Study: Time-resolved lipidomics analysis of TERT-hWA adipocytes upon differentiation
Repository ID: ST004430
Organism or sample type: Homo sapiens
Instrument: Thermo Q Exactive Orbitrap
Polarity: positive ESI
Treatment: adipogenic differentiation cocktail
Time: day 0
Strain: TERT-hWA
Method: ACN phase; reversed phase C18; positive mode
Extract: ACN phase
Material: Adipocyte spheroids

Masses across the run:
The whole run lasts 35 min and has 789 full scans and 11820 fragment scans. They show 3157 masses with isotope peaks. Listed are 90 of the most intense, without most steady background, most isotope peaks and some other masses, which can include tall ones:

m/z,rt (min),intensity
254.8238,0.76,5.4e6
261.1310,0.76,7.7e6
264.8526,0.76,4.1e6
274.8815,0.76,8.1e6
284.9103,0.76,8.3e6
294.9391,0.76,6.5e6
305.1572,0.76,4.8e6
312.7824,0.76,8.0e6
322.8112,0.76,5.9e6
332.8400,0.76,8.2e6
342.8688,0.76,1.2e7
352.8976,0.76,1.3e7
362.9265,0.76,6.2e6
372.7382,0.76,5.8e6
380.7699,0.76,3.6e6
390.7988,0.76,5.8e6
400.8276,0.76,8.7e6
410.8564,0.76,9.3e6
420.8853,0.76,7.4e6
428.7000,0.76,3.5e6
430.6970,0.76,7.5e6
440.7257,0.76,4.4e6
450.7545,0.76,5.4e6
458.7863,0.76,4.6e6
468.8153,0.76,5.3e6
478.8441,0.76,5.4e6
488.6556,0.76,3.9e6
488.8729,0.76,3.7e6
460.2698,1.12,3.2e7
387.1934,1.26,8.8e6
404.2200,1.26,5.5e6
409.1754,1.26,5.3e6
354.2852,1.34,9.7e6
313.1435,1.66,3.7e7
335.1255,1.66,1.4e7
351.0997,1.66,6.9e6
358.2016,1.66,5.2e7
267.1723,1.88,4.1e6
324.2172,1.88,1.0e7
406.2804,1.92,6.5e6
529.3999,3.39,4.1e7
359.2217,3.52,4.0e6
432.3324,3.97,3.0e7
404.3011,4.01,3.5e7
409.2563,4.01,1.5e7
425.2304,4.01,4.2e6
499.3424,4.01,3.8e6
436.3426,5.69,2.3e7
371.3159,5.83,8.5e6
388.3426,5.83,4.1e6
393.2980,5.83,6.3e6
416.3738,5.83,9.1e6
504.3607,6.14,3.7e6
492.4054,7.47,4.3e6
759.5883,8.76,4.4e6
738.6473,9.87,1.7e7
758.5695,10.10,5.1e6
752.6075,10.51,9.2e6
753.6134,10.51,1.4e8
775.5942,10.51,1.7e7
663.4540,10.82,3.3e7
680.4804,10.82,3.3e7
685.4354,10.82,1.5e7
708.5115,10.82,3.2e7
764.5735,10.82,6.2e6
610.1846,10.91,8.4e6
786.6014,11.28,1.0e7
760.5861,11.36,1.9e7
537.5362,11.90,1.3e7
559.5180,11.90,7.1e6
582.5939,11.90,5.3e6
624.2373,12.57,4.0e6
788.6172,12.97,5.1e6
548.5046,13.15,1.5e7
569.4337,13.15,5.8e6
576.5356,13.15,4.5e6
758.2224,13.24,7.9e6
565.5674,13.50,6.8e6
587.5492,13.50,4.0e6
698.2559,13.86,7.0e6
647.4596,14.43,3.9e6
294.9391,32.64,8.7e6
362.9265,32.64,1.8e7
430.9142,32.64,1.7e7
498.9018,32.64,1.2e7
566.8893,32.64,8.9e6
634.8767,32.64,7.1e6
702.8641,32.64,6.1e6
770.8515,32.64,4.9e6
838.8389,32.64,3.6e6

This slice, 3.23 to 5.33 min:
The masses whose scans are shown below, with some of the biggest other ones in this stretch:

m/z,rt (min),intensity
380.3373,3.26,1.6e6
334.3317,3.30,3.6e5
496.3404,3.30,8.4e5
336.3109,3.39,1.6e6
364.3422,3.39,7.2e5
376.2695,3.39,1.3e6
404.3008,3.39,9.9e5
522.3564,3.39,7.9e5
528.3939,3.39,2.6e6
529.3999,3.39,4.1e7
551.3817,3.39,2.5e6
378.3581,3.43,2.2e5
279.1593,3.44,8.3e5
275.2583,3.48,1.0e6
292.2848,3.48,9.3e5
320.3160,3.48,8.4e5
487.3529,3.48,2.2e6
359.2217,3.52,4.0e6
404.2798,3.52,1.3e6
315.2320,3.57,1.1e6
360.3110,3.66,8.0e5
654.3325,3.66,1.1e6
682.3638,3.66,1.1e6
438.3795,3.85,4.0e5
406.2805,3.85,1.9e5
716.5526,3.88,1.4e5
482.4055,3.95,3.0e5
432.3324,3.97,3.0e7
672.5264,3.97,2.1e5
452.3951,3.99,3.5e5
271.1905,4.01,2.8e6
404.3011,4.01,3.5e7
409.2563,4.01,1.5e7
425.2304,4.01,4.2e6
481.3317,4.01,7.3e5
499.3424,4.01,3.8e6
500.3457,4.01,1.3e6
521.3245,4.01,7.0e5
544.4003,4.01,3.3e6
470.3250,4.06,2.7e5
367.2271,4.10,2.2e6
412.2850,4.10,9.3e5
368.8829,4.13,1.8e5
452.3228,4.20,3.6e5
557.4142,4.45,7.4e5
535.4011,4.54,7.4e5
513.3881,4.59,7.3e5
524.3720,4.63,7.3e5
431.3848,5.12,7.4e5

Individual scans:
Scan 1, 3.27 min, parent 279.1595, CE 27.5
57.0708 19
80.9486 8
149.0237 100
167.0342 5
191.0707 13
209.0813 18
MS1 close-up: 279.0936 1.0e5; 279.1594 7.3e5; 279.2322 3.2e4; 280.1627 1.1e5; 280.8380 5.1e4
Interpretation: C16H23O4+; most likely C16H22O4 as [M+H]+. No structure assigned. Likely class: Benzene and substituted derivatives.
Ranked candidates for C16H22O4 [M+H]+: 6% 2-O-pentan-2-yl 1-O-propyl benzene-1,2-dicarboxylate, CCCOC(=O)c1ccccc1C(=O)OC(C)CCC | 4% Dibutyl phthalate, CCCCOC(=O)c1ccccc1C(=O)OCCCC | 3% Diisobutyl phthalate, CC(C)COC(=O)c1ccccc1C(=O)OCC(C)C | 87% none of these
Assigned peaks: 57.0708 C4H9+ | 149.0237 C8H5O3+ | 167.0342 C8H7O4+ | 191.0707 C11H11O3+ (C5H12O lost) | 209.0813 C11H13O4+ (C5H10 lost)

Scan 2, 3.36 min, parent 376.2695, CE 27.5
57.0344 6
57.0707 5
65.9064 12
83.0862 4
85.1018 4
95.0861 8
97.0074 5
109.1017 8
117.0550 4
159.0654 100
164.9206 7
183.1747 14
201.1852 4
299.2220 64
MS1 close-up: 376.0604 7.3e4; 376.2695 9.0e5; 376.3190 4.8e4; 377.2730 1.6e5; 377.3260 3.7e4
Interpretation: C19H38NO6+; most likely C19H34O6 as [M+NH4]+. No structure assigned. Likely class: Glycerolipids.
Assigned peaks: 57.0344 C3H5O+ | 57.0707 C4H9+ | 85.1018 C6H13+ | 95.0861 C7H11+ | 109.1017 C8H13+ | 117.0550 C5H9O3+ | 159.0654 C7H11O4+ | 183.1747 C12H23O+ | 299.2220 C17H31O4+ (C2H7NO2 lost)

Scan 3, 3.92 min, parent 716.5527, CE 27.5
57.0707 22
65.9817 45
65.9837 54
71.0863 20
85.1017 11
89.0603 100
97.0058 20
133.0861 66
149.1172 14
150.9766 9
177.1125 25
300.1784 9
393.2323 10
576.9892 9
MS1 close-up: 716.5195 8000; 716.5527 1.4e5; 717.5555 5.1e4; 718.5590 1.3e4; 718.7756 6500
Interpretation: [M+NH4]+ of C36H74O12; a weak lead is CCCCCCCCCCCCCCOCCOCCOCCOCCOCCOCCOCCOCCOCCOCCOCCO or something close to it.
Ranked candidates for C36H74O12 [M+NH4]+: 35% CCCCCCCCCCCCCCOCCOCCOCCOCCOCCOCCOCCOCCOCCOCCOCCO | 5% CCCCCCCCCCCCOCC(CC)OCCOCCOCCOCCOCCOCCOCCOCCOCCOCCO | 4% CCCCCCCCCCCCOCCCCOCCOCCOCCOCCOCCOCCOCCOCCOCCOCCO | 56% none of these
Assigned peaks: 57.0707 C4H9+ | 71.0863 C5H11+ | 85.1017 C6H13+ | 89.0603 C4H9O2+ | 133.0861 C6H13O3+ | 149.1172 C7H17O3+ | 177.1125 C8H17O4+

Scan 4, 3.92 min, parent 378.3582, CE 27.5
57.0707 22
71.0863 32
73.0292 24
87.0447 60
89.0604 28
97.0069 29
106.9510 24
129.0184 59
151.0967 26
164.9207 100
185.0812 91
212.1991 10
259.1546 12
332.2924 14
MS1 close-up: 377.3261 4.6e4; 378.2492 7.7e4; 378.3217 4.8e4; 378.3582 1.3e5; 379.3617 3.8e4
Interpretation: Ion formula probably C21H48NO4+. The spectrum may be mixed.

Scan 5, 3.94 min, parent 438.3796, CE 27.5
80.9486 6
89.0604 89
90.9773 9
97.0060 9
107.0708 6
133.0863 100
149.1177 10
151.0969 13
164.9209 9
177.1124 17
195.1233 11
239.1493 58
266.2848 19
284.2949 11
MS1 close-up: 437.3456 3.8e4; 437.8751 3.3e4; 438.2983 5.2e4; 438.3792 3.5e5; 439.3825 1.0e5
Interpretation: C23H52NO6+; most likely C23H48O6 as [M+NH4]+. No structure assigned. Likely class: Organooxygen compounds.
Ranked candidates for C23H48O6 [M+NH4]+: 12% CCCCCCCCCCCC(C)OCCOCCOCCOCCOCCO (in silico) | 11% 2-[2-[2-[2-(2-tridecoxyethoxy)ethoxy]ethoxy]ethoxy]ethanol, CCCCCCCCCCCCCOCCOCCOCCOCCOCCO | 77% none of these
Assigned peaks: 107.0708 C4H11O3+ | 149.1177 C7H17O3+ | 151.0969 C6H15O4+ | 195.1233 C8H19O5+ | 239.1493 C10H23O6+

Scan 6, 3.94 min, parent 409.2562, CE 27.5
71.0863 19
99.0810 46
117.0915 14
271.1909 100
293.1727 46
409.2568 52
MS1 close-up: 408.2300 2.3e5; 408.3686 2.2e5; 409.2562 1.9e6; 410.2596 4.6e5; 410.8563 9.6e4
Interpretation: [M+Na]+ of C21H38O6, probably Tricaproin (C6:0), CCCCCC(=O)OCC(COC(=O)CCCCC)OC(=O)CCCCC.
Ranked candidates for C21H38O6 [M+Na]+: 71% Tricaproin (C6:0), CCCCCC(=O)OCC(COC(=O)CCCCC)OC(=O)CCCCC | 4% 2,3-bis(2-methylpentanoyloxy)propyl 2-methylpentanoate, CCCC(C)C(=O)OCC(COC(=O)C(C)CCC)OC(=O)C(C)CCC | 4% 2,3-bis(2-ethylbutanoyloxy)propyl 2-ethylbutanoate, CCC(CC)C(=O)OCC(COC(=O)C(CC)CC)OC(=O)C(CC)CC | 21% none of these
Assigned peaks: 71.0863 C5H11+ (*CCCCC) | 99.0810 C6H11O+ (*C(=O)CCCCC) | 117.0915 C6H13O2+ (*OC(=O)CCCCC) | 271.1909 C15H27O4+ | 293.1727 C15H26NaO4+ | 409.2568 precursor

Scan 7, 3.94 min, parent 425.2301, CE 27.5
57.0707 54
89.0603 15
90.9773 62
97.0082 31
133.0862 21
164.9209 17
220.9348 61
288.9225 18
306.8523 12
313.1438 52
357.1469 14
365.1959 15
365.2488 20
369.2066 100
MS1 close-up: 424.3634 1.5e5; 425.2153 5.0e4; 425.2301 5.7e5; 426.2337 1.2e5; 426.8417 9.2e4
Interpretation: Elutes with scan 6, and together they fit one molecule, C21H38O6, as [M+Na]+ there and [M+K]+ here. That would make the ion C21H38KO6+.

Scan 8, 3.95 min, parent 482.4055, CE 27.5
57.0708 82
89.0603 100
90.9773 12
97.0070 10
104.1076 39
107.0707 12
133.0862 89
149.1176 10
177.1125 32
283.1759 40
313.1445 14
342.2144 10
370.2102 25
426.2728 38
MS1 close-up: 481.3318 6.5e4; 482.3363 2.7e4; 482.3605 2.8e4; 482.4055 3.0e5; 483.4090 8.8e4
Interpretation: Ion formula C25H56NO7+; adduct and structure open. A better scan would help confirm this.
Assigned peaks: 57.0708 C4H9+ | 107.0707 C4H11O3+ | 149.1176 C7H17O3+ | 283.1759 C12H27O7+

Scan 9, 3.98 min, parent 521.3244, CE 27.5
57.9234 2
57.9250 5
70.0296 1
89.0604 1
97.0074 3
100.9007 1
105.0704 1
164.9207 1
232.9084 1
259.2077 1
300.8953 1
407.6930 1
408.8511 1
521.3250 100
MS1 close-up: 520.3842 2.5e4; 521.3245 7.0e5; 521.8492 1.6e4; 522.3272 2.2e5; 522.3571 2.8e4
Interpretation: Ion formula C31H46NaO5+; adduct and structure open. Another ion of the same compound would help confirm this.

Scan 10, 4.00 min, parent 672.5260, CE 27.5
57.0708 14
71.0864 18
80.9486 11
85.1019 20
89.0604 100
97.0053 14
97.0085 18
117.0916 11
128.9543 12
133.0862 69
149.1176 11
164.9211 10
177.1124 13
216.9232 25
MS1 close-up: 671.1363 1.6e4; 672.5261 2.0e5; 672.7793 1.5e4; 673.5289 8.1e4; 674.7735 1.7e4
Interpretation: C34H74NO11+; most likely C34H70O11 as [M+NH4]+. No structure assigned. Likely class: Organooxygen compounds.
Ranked candidates for C34H70O11 [M+NH4]+: 43% CCCCCCCCCCCCCCOCCOCCOCCOCCOCCOCCOCCOCCOCCOCCO | 11% CCCCCCCCOCCOCCOCCOCCOCCOCCOCCOCCOCCOCCOCCCCCC | 4% CCCCCCCOCCOCCOCCOCCOCCOCCOCCOCCOCCOCCOCCCCCCC | 42% none of these
Assigned peaks: 57.0708 C4H9+ | 71.0864 C5H11+ | 85.1019 C6H13+ | 89.0604 C4H9O2+ | 117.0916 C6H13O2+ | 133.0862 C6H13O3+ | 149.1176 C7H17O3+ | 177.1124 C8H17O4+

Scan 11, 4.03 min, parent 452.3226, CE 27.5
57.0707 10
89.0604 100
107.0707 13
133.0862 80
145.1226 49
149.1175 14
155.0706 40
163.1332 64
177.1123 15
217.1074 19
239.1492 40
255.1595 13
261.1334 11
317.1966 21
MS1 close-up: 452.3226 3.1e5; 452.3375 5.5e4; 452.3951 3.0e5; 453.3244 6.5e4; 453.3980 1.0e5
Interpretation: [M+NH4]+ of C22H42O8, probably Bis[2-(2-butoxyethoxy)ethyl] hexandioate, CCCCOCCOCCOC(=O)CCCCC(=O)OCCOCCOCCCC. The spectrum may be mixed.
Ranked candidates for C22H42O8 [M+NH4]+: 71% Bis[2-(2-butoxyethoxy)ethyl] hexandioate, CCCCOCCOCCOC(=O)CCCCC(=O)OCCOCCOCCCC | 29% none of these
Assigned peaks: 57.0707 C4H9+ (*CCCC) | 89.0604 C4H9O2+ | 107.0707 C4H11O3+ | 133.0862 C6H13O3+ | 145.1226 C8H17O2+ (*CCOCCOCCCC) | 149.1175 C7H17O3+ | 155.0706 C8H11O3+ | 163.1332 C8H19O3+ (*OCCOCCOCCCC) | 177.1123 C8H17O4+ | 217.1074 C10H17O5+ | 239.1492 C10H23O6+

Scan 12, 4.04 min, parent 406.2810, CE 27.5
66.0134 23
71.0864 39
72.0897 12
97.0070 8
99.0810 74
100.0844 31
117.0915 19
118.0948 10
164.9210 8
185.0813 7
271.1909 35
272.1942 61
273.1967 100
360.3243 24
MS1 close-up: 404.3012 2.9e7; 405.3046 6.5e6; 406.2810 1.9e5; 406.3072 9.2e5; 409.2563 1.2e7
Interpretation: C20H40NO7+; most likely C20H36O7 as [M+NH4]+. No structure assigned. Much of the strong signal is not assigned to this ion. The spectrum may be mixed.

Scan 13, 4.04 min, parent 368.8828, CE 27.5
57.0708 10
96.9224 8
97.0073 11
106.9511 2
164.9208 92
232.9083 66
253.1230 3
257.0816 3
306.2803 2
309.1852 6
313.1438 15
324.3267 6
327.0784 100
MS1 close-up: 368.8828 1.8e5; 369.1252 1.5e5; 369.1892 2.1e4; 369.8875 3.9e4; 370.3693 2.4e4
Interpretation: Reads as inorganic or metal-containing ion.

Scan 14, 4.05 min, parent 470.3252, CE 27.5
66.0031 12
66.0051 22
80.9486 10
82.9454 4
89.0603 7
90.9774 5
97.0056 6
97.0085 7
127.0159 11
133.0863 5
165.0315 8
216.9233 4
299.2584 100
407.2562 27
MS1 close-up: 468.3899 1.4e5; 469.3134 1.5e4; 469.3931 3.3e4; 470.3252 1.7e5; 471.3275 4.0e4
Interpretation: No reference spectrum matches. Candidate ion formulas, none certain: C22H49NO7P+, score 0.35. By mass alone: 89.0603 C4H9O2+.

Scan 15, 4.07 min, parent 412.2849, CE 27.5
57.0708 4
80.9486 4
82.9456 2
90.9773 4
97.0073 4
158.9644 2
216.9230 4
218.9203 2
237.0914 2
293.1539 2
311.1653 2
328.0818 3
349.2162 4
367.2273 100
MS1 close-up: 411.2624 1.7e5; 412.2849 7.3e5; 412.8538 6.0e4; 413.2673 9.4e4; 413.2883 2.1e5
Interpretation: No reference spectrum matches. Candidate ion formulas, none certain: C26H38NO3+, score 0.78. Top candidate: [M+H]+ of C26H37NO3. Assuming C26H38NO3+: fragments: 367.2273 C24H31O3+, 349.2162 C24H29O2+, 57.0708 C4H9+. Neutral losses: C2H7N to 367.2273.

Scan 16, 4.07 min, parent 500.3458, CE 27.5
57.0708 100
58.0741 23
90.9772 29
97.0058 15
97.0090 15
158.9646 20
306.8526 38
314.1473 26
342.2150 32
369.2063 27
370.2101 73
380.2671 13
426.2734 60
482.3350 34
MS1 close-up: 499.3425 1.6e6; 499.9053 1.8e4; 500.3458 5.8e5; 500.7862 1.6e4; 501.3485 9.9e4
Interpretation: Ion formula C31H47O5+; adduct and structure open. What was isolated is the M+1 isotope of that ion.

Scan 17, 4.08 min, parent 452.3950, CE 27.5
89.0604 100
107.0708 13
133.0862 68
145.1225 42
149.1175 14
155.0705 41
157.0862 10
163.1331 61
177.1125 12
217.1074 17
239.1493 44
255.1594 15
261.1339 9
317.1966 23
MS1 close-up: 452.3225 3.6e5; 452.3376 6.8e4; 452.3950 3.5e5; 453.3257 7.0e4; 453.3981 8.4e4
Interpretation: C24H54NO6+; most likely C24H50O6 as [M+NH4]+. No structure assigned. The spectrum may be mixed.
Ranked candidates for C24H50O6 [M+NH4]+: 20% CCCCCCCCCCCCCCOCCOCCOCCOCCOCCO | 9% CCCCCCCCCCOCCOCCOCCOCCOCCOCCCC | 71% none of these
Assigned peaks: 107.0708 C4H11O3+ | 145.1225 C8H17O2+ | 149.1175 C7H17O3+ | 155.0705 C8H11O3+ | 157.0862 C8H13O3+ | 163.1331 C8H19O3+ | 239.1493 C10H23O6+

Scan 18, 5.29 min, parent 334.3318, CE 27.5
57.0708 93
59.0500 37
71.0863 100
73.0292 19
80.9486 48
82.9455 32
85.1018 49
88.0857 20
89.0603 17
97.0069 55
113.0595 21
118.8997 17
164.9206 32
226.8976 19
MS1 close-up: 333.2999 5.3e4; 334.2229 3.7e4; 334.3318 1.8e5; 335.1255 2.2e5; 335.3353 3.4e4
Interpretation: Ion formula C19H44NO3+; adduct and structure open. Another ion of the same compound would help confirm this.
Assigned peaks: 57.0708 C4H9+ | 59.0500 C3H7O+ | 71.0863 C5H11+ | 73.0292 C3H5O2+ | 85.1018 C6H13+

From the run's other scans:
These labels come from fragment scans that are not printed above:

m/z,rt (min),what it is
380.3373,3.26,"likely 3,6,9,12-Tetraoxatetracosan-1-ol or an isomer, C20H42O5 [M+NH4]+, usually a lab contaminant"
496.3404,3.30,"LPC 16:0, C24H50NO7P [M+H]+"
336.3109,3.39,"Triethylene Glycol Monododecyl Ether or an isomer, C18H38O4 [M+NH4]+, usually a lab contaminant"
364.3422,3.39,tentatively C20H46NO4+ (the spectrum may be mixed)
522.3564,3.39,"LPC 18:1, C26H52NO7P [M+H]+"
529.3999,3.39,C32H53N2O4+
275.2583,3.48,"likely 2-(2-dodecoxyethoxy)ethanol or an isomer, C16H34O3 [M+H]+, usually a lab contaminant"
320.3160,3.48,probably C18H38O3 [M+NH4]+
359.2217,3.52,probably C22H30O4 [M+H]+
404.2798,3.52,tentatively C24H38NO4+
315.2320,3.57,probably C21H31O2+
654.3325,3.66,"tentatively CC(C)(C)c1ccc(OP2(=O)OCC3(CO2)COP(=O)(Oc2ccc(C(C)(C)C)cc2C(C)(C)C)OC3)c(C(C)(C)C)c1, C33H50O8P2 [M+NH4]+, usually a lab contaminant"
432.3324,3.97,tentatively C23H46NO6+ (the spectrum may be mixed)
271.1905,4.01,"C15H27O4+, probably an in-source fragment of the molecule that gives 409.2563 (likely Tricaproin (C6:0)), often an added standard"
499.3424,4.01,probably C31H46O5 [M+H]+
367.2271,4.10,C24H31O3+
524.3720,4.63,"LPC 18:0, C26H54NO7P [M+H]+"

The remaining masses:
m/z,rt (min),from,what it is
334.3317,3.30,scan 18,probably C19H44NO3+
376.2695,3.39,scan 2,probably C19H34O6 [M+NH4]+
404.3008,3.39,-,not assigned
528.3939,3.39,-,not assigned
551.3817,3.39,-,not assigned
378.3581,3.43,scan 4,tentatively C21H48NO4+ (the spectrum may be mixed)
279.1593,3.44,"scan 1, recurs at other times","probably C16H22O4 [M+H]+ (perhaps background, or a peak's tail)"
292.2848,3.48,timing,"probably [M+NH4]+ of the molecule that gives 275.2583 (likely 2-(2-dodecoxyethoxy)ethanol or an isomer), usually a lab contaminant"
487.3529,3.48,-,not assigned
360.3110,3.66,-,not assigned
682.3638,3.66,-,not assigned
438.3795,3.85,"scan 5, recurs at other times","probably C23H48O6 [M+NH4]+ (perhaps background, or a peak's tail)"
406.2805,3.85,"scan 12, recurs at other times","probably C20H36O7 [M+NH4]+ (the spectrum may be mixed) (perhaps background, or a peak's tail)"
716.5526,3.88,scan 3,"tentatively CCCCCCCCCCCCCCOCCOCCOCCOCCOCCOCCOCCOCCOCCOCCOCCO or an isomer, C36H74O12 [M+NH4]+, usually a lab contaminant"
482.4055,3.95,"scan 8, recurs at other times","probably C25H56NO7+ (perhaps background, or a peak's tail)"
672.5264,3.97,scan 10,probably C34H70O11 [M+NH4]+
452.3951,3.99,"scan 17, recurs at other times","probably C24H50O6 [M+NH4]+ (the spectrum may be mixed) (perhaps background, or a peak's tail)"
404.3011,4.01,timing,"probably [M+NH4]+ of the molecule that gives 409.2563 (likely Tricaproin (C6:0)), often an added standard"
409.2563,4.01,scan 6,"likely Tricaproin (C6:0), C21H38O6 [M+Na]+, often an added standard"
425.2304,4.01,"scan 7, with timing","probably [M+K]+ of the molecule that gives 409.2563 (likely Tricaproin (C6:0)), often an added standard"
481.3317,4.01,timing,probably [M+H-H2O]+ of the molecule that gives 499.3424 (C31H46O5)
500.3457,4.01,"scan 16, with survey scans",probably an isotope peak of 499.3424
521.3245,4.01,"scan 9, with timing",probably [M+Na]+ of the molecule that gives 499.3424 (C31H46O5)
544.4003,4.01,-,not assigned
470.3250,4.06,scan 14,not assigned
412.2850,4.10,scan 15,not assigned
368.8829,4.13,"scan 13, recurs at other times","probably an inorganic or metal-containing ion (perhaps background, or a peak's tail)"
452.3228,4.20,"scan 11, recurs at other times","likely Bis[2-(2-butoxyethoxy)ethyl] hexandioate, C22H42O8 [M+NH4]+ (the spectrum may be mixed), usually a lab contaminant (perhaps background, or a peak's tail)"
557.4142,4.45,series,"likely a PEG-type polymer or detergent, one of a series with steps of C2H4O"
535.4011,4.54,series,"likely a PEG-type polymer or detergent, one of a series with steps of C2H4O"
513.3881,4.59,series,"likely a PEG-type polymer or detergent, one of a series with steps of C2H4O"
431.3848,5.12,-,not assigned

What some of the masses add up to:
- At 3.48 min, 2 masses probably come from one molecule, likely 2-(2-dodecoxyethoxy)ethanol or an isomer (C16H34O3), usually a lab contaminant: 275.2583 [M+H]+ and 292.2848 [M+NH4]+.
- At 4.01 min, 4 masses probably come from one molecule, likely Tricaproin (C6:0) (C21H38O6), often an added standard: 409.2563 [M+Na]+, 404.3011 [M+NH4]+, 425.2304 [M+K]+ and 271.1905 fragment.
- At 4.01 min, 3 masses probably come from one molecule, C31H46O5: 499.3424 [M+H]+, 521.3245 [M+Na]+ and 481.3317 [M+H-H2O]+.